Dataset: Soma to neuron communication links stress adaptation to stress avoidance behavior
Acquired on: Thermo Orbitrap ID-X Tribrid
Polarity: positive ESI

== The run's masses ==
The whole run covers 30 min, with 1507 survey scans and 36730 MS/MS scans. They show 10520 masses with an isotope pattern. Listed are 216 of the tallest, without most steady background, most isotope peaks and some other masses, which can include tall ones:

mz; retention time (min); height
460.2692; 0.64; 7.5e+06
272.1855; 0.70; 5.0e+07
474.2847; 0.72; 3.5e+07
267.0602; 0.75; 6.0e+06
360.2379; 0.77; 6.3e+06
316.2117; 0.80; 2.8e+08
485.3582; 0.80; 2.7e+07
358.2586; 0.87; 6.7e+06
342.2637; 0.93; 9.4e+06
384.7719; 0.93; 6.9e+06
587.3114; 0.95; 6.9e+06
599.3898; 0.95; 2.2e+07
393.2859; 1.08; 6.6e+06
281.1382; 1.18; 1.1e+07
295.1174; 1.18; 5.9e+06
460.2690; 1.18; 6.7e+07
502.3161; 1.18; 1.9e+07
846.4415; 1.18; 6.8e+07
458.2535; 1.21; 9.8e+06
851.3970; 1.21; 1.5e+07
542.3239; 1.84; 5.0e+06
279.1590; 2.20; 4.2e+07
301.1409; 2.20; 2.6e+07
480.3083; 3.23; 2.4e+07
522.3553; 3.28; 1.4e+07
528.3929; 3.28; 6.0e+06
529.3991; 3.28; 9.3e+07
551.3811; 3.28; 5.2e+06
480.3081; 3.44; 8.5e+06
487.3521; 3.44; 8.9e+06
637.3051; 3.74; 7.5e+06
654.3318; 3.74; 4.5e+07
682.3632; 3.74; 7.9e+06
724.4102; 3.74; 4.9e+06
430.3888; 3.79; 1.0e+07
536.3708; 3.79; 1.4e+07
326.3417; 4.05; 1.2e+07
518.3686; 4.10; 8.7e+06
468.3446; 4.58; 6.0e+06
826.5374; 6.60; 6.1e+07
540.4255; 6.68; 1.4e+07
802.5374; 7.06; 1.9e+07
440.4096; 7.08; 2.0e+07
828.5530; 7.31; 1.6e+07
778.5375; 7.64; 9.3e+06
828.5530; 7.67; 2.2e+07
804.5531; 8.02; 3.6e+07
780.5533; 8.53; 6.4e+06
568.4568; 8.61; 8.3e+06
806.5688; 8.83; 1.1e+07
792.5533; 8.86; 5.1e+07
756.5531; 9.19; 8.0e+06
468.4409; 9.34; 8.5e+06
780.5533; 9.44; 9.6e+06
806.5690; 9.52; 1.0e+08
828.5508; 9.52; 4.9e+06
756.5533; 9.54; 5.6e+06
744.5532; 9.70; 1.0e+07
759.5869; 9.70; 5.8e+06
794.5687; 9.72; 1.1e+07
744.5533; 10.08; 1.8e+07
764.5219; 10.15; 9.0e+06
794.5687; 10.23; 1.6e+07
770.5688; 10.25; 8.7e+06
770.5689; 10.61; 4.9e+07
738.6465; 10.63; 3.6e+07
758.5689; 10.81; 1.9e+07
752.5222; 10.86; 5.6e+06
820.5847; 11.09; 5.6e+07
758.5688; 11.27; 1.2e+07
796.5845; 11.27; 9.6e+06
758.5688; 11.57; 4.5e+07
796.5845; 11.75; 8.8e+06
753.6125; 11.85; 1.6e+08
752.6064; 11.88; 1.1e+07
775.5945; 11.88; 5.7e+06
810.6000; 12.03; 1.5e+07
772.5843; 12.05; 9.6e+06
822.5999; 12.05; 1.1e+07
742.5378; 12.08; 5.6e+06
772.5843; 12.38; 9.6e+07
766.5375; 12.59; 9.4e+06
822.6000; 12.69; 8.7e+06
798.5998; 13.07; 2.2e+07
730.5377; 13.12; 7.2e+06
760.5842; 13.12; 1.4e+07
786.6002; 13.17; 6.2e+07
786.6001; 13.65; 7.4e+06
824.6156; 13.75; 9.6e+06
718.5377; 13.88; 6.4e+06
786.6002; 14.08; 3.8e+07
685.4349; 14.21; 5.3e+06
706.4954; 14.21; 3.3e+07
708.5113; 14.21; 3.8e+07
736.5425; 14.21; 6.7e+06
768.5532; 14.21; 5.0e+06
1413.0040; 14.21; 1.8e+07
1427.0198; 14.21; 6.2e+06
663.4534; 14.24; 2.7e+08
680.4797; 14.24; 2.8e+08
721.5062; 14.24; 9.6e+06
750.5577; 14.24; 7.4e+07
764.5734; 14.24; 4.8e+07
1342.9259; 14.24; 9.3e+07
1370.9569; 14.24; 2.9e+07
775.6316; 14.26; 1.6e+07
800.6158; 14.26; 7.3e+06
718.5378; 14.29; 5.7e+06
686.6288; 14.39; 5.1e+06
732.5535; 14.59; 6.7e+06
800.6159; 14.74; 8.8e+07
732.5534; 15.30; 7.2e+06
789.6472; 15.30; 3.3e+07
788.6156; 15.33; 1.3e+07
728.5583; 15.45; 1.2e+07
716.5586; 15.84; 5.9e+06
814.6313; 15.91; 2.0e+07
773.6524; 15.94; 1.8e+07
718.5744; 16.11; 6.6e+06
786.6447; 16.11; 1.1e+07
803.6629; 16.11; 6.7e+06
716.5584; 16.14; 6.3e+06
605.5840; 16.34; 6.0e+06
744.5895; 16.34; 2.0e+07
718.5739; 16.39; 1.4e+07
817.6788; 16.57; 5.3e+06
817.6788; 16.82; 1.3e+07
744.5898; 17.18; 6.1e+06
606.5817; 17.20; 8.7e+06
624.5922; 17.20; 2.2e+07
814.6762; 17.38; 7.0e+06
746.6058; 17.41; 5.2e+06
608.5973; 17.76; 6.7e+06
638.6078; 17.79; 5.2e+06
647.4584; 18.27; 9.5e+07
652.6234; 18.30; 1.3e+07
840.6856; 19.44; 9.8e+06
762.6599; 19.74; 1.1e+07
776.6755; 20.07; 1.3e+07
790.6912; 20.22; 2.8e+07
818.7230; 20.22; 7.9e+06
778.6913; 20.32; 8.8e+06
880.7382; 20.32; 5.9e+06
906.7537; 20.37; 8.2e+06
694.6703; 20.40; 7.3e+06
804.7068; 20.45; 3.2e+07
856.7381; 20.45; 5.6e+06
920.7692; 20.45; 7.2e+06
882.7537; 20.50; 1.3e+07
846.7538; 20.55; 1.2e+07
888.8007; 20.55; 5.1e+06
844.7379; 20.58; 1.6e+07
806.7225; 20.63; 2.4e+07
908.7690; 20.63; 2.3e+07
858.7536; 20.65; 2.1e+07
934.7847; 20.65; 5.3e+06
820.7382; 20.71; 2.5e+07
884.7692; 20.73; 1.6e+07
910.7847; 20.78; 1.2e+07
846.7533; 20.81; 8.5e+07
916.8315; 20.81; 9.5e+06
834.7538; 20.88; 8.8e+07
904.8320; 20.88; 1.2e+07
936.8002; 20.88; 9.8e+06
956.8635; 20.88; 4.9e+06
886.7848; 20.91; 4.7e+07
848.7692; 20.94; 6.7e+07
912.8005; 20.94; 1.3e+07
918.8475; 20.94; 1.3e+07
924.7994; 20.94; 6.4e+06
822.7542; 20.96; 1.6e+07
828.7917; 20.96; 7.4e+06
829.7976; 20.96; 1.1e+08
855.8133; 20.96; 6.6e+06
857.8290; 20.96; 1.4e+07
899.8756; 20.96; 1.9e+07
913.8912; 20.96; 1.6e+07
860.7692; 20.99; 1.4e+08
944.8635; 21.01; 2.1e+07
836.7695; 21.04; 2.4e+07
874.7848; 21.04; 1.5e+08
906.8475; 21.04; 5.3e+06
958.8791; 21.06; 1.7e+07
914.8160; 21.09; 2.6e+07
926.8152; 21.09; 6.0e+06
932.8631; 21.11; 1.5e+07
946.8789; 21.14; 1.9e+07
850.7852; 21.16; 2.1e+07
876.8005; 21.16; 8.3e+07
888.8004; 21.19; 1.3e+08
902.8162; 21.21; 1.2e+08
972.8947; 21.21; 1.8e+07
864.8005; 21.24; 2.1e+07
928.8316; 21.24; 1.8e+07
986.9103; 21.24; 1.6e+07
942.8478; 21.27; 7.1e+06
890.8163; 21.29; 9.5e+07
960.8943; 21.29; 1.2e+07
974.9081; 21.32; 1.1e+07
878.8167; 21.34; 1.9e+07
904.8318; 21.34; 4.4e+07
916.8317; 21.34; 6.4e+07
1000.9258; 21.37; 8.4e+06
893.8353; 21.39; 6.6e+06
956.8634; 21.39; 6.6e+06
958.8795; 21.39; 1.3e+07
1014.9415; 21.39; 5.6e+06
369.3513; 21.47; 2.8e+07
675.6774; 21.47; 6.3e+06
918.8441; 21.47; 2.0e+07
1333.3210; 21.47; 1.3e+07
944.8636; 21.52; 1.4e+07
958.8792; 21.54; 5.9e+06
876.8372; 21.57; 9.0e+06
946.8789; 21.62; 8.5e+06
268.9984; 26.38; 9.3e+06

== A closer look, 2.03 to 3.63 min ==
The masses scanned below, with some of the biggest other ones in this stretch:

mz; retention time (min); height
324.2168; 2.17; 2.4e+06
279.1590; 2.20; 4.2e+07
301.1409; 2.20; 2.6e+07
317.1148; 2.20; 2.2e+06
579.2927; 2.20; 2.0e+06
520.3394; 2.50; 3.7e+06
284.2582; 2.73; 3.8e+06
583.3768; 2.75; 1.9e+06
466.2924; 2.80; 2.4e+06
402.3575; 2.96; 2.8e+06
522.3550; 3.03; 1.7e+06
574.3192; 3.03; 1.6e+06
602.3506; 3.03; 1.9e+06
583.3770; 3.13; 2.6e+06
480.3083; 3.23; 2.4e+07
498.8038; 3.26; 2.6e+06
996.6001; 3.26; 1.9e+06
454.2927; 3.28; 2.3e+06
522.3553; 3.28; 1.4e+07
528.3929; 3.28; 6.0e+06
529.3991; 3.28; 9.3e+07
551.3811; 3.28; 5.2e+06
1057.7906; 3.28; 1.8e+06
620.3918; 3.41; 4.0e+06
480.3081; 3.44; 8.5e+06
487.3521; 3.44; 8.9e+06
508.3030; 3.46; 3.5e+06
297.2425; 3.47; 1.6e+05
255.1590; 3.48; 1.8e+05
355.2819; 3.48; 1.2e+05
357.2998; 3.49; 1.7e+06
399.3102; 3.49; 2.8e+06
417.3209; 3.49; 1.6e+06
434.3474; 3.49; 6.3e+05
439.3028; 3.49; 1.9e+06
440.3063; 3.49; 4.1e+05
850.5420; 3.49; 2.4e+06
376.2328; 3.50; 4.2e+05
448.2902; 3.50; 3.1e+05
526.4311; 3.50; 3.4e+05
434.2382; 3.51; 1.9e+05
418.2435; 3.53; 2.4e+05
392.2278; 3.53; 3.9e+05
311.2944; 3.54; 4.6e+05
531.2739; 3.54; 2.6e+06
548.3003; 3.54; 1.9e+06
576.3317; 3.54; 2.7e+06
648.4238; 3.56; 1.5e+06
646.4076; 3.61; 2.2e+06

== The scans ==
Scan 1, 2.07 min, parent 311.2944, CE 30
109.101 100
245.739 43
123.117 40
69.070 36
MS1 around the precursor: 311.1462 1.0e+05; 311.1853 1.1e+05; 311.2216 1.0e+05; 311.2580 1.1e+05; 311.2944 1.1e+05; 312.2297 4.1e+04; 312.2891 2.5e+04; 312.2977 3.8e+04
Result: Composition C20H39O2+; not identified further.
Assigned peaks: 69.070 C5H9+; 109.101 C8H13+; 123.117 C9H15+

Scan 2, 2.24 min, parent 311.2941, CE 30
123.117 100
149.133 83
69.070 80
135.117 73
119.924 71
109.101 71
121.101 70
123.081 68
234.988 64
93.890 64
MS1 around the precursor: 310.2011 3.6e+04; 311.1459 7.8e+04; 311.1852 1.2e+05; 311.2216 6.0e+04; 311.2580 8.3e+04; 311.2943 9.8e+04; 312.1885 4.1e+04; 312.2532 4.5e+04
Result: Composition C20H39O2+; not identified further.
Possible structures for C20H38O2 [M+H]+ (probability): 10% CCC(C)(O)CCC1C(C)CC(O)C2C(C)(C)CCCC12C; 90% none of these
Assigned peaks: 69.070 C5H9+; 109.101 C8H13+; 121.101 C9H13+; 123.081 C8H11O+; 123.117 C9H15+; 135.117 C10H15+; 149.133 C11H17+

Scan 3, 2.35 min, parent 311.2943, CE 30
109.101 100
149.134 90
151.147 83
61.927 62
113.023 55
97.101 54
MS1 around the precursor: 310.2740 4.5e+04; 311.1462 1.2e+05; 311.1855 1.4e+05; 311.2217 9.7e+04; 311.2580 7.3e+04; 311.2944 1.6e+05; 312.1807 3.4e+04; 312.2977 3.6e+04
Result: Composition C20H39O2+; not identified further.
Possible structures for C20H38O2 [M+H]+ (probability): 41% oleyl acetate, CCCCCCCCC=CCCCCCCCCOC(C)=O; 59% none of these
Assigned peaks: 97.101 C7H13+; 109.101 C8H13+; 151.147 C11H19+

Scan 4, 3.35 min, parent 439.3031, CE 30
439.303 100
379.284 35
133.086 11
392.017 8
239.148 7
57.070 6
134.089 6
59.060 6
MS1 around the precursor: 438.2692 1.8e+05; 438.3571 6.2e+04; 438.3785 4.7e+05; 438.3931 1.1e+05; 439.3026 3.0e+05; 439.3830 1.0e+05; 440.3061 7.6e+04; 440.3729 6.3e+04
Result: C23H44NaO6+; most likely C23H44O6 as [M+Na]+. No structure assigned. This scan alone may not settle the call.
Assigned peaks: 57.070 C4H9+; 239.148 C10H23O6+; 379.284 C23H39O4+; 439.303 C23H44NaO6+ (precursor)

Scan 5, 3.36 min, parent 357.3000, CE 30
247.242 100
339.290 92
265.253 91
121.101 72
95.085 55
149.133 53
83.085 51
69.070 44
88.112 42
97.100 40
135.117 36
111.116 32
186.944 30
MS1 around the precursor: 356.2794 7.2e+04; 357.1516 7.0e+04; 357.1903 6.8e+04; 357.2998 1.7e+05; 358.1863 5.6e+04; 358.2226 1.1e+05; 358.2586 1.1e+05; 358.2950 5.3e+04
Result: C21H41O4+; most likely C21H40O4 as [M+H]+. No structure assigned.
Assigned peaks: 69.070 C5H9+; 83.085 C6H11+; 95.085 C7H11+; 97.100 C7H13+; 111.116 C8H15+; 121.101 C9H13+; 135.117 C10H15+; 247.242 C18H31+

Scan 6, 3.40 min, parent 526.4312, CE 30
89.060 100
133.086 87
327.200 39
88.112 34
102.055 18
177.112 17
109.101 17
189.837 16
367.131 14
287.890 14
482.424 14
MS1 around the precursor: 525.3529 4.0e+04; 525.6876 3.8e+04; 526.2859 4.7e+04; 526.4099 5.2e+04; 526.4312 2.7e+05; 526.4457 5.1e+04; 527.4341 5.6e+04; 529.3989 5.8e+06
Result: Composition C27H60NO8+; not identified further.
Assigned peaks: 109.101 C8H13+

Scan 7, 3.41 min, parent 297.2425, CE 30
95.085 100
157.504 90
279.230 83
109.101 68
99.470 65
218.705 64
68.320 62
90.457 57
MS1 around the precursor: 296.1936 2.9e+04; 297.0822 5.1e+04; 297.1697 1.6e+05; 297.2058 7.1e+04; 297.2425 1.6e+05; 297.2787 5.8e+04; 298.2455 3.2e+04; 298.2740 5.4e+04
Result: Composition C18H33O3+; not identified further. May be an in-source fragment. Some main peaks are unassigned, so the spectrum may be mixed. The spectrum may be mixed.

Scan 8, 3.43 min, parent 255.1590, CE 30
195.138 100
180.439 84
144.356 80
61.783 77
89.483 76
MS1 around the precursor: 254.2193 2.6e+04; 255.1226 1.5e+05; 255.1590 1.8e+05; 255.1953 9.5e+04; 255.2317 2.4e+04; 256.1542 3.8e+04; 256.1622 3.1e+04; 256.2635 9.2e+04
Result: Composition C14H23O4+; not identified further. This scan alone may not settle the call. Some main peaks are unassigned, so the spectrum may be mixed. The spectrum may be mixed.

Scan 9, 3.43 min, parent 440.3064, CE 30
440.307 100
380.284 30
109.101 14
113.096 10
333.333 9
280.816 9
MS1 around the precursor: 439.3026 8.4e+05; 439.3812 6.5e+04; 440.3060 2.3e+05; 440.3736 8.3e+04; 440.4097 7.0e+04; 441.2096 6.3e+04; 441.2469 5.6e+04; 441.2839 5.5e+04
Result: Composition C23H44NaO6+; not identified further. What was isolated is the M+1 isotope of that ion. The spectrum may be mixed.

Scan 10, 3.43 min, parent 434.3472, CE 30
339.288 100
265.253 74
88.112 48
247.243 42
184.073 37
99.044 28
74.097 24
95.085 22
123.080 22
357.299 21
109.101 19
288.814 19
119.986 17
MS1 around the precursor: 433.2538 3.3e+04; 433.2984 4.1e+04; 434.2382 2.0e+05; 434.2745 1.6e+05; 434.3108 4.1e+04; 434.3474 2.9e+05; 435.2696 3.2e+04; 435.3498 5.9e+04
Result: Comes out with scan 4, and together they fit one molecule, C23H44O6, as [M+Na]+ there and [M+NH4]+ here. From this scan alone: Small ions: 123.080 C8H11O+, 109.101 C8H13+, 99.044 C5H7O2+, 95.085 C7H11+, 88.112 C5H14N+, 74.097 C4H12N+. The spectrum may be mixed.

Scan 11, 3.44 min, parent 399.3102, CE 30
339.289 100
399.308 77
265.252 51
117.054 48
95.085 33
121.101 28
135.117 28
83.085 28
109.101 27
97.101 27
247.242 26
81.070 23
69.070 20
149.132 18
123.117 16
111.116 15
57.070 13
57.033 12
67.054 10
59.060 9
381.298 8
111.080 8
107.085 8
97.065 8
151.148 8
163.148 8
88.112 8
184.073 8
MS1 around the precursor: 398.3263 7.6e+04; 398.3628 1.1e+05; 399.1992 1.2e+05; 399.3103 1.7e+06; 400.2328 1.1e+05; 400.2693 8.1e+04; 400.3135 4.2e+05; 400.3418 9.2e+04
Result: Ion formula probably C23H43O5+.
Assigned peaks: 57.033 C3H5O+; 57.070 C4H9+; 67.054 C5H7+; 69.070 C5H9+; 81.070 C6H9+; 83.085 C6H11+; 95.085 C7H11+; 97.065 C6H9O+; 97.101 C7H13+; 107.085 C8H11+; 109.101 C8H13+; 111.080 C7H11O+; 111.116 C8H15+; 117.054 C5H9O3+; 121.101 C9H13+; 123.117 C9H15+; 135.117 C10H15+; 149.132 C11H17+; 151.148 C11H19+; 163.148 C12H19+; 247.242 C18H31+; 265.252 C18H33O+; 339.289 C21H39O3+; 381.298 C23H41O4+; 399.308 C23H43O5+ (precursor)

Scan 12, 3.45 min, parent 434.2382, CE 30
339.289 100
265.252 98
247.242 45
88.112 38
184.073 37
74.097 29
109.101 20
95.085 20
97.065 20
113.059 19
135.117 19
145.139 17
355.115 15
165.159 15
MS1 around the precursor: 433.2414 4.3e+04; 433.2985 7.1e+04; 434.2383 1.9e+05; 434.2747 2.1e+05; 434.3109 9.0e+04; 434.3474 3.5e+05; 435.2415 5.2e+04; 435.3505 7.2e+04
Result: Small ions: 135.117 C10H15+, 109.101 C8H13+, 95.085 C7H11+, 88.112 C5H14N+. The spectrum may be mixed.

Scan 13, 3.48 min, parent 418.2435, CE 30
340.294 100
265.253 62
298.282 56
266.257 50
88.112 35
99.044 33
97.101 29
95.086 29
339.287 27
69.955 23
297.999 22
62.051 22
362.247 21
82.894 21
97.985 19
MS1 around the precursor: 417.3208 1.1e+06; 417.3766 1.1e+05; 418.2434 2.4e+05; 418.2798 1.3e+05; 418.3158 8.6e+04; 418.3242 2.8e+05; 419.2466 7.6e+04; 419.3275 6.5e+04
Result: Small ions: 99.044 C5H7O2+, 97.101 C7H13+, 95.086 C7H11+, 88.112 C5H14N+. The spectrum may be mixed.

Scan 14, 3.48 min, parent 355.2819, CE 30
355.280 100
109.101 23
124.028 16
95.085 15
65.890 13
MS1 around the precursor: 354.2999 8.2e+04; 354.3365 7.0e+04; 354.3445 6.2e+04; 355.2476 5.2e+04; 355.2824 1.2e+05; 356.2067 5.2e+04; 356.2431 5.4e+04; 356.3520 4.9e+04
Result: Tentatively 2-[2-(2-tridecoxyethoxy)ethoxy]ethanol, CCCCCCCCCCCCCOCCOCCOCCO or a related isomer (C19H40O4, [M+Na]+). This ion alone may not settle the call. The spectrum may be mixed.
Assigned peaks: 95.085 C7H11+; 109.101 C8H13+; 355.280 C19H40NaO4+ (precursor)

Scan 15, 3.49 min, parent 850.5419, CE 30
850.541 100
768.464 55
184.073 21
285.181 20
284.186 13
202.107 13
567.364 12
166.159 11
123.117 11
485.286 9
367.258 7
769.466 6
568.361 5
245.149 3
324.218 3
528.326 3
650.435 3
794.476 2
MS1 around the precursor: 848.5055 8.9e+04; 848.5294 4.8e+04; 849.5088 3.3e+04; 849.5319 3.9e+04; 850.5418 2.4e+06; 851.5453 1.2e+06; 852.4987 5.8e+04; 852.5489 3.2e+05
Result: Small ions: 166.159 C11H20N+, 123.117 C9H15+.

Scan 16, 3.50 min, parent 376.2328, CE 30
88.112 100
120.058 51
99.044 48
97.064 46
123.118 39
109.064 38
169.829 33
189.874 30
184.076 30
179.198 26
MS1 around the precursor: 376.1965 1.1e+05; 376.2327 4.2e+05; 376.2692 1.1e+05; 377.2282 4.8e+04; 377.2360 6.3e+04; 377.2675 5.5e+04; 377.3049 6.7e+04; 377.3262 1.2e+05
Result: Ion formula probably C18H34NO7+. This scan alone may not settle the call.
Assigned peaks: 88.112 C5H14N+; 97.064 C6H9O+; 99.044 C5H7O2+; 109.064 C7H9O+; 120.058 C8H8O+•; 184.076 C12H10NO+

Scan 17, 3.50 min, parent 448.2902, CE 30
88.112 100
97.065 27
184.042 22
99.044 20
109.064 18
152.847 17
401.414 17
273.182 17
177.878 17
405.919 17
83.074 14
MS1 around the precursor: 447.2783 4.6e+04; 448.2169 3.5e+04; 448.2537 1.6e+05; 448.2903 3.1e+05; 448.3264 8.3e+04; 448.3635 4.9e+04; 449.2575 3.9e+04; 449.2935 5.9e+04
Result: Tentative formulas, best first: C22H42NO8+, score 0.69. If C22H42NO8+: assigned product ions: 109.064 C7H9O+, 99.044 C5H7O2+, 97.065 C6H9O+. The spectrum may be mixed.

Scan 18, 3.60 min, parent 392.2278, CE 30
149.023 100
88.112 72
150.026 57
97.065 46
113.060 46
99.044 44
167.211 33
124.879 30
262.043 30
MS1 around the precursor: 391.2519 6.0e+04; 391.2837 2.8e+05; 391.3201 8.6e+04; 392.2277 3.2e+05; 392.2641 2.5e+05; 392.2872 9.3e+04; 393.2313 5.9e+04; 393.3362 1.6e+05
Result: Ion formula probably C18H34NO8+. The spectrum may be mixed.
Assigned peaks: 97.065 C6H9O+; 99.044 C5H7O2+; 113.060 C6H9O2+; 149.023 C8H5O3+

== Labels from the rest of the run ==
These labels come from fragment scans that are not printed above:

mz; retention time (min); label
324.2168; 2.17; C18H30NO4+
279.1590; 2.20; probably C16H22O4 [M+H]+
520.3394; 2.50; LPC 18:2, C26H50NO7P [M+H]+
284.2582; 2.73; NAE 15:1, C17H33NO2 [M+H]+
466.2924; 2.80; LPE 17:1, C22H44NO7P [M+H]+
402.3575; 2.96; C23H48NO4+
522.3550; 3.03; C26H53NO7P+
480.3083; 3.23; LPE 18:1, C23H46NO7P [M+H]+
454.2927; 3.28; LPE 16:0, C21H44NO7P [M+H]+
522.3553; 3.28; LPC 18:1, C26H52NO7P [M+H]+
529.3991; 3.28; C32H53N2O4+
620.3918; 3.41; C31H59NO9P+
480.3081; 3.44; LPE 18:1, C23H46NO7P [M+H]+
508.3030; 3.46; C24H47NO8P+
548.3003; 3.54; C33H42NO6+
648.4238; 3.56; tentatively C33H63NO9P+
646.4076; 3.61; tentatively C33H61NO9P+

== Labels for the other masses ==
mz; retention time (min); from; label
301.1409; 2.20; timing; probably [M+Na]+ of the molecule that gives 279.1590 (C16H22O4)
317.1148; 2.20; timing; probably [M+K]+ of the molecule that gives 279.1590 (C16H22O4)
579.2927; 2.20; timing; probably [2M+Na]+ of the molecule that gives 279.1590 (C16H22O4)
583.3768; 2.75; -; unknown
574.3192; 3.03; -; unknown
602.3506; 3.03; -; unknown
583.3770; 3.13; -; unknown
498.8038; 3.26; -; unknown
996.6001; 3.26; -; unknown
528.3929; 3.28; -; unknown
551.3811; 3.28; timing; probably [M+Na]+ of the molecule that gives 529.3991 (C32H52N2O4)
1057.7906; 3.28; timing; probably [2M+H]+ of the molecule that gives 529.3991 (C32H52N2O4)
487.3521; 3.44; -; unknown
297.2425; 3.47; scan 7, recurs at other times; probably C18H33O3+ (the spectrum may be mixed) (perhaps background, or a peak's tail)
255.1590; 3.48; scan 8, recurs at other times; probably C14H23O4+ (the spectrum may be mixed) (perhaps background, or a peak's tail)
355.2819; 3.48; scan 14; tentatively 2-[2-(2-tridecoxyethoxy)ethoxy]ethanol or an isomer, C19H40O4 [M+Na]+ (the spectrum may be mixed), usually a lab contaminant
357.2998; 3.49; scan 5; probably C21H40O4 [M+H]+
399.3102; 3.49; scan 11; tentatively C23H43O5+
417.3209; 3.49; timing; probably [M+H]+ of the molecule that gives 439.3028 (C23H44O6)
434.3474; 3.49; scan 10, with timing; probably [M+NH4]+ of the molecule that gives 439.3028 (C23H44O6)
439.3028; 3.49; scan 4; probably C23H44O6 [M+Na]+
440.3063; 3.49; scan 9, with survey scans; probably an isotope peak of 439.3028
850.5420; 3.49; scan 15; unknown
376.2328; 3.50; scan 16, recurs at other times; tentatively C18H34NO7+ (perhaps background, or a peak's tail)
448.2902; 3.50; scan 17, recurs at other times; unknown (perhaps background, or a peak's tail)
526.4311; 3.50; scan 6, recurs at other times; C27H60NO8+ (perhaps background, or a peak's tail)
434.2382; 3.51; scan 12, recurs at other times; unknown (perhaps background, or a peak's tail)
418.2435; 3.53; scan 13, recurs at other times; unknown (perhaps background, or a peak's tail)
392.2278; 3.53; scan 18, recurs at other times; tentatively C18H34NO8+ (the spectrum may be mixed) (perhaps background, or a peak's tail)
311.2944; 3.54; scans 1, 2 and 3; C20H39O2+
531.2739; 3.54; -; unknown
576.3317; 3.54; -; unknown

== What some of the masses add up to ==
- At 2.20 min, 4 masses probably come from one molecule, C16H22O4: 279.1590 [M+H]+, 301.1409 [M+Na]+, 317.1148 [M+K]+ and 579.2927 [2M+Na]+.
- At 3.28 min, 3 masses probably come from one molecule, C32H52N2O4: 529.3991 [M+H]+, 551.3811 [M+Na]+ and 1057.7906 [2M+H]+.
- At 3.49 min, 3 masses probably come from one molecule, C23H44O6: 439.3028 [M+Na]+, 417.3209 [M+H]+ and 434.3474 [M+NH4]+.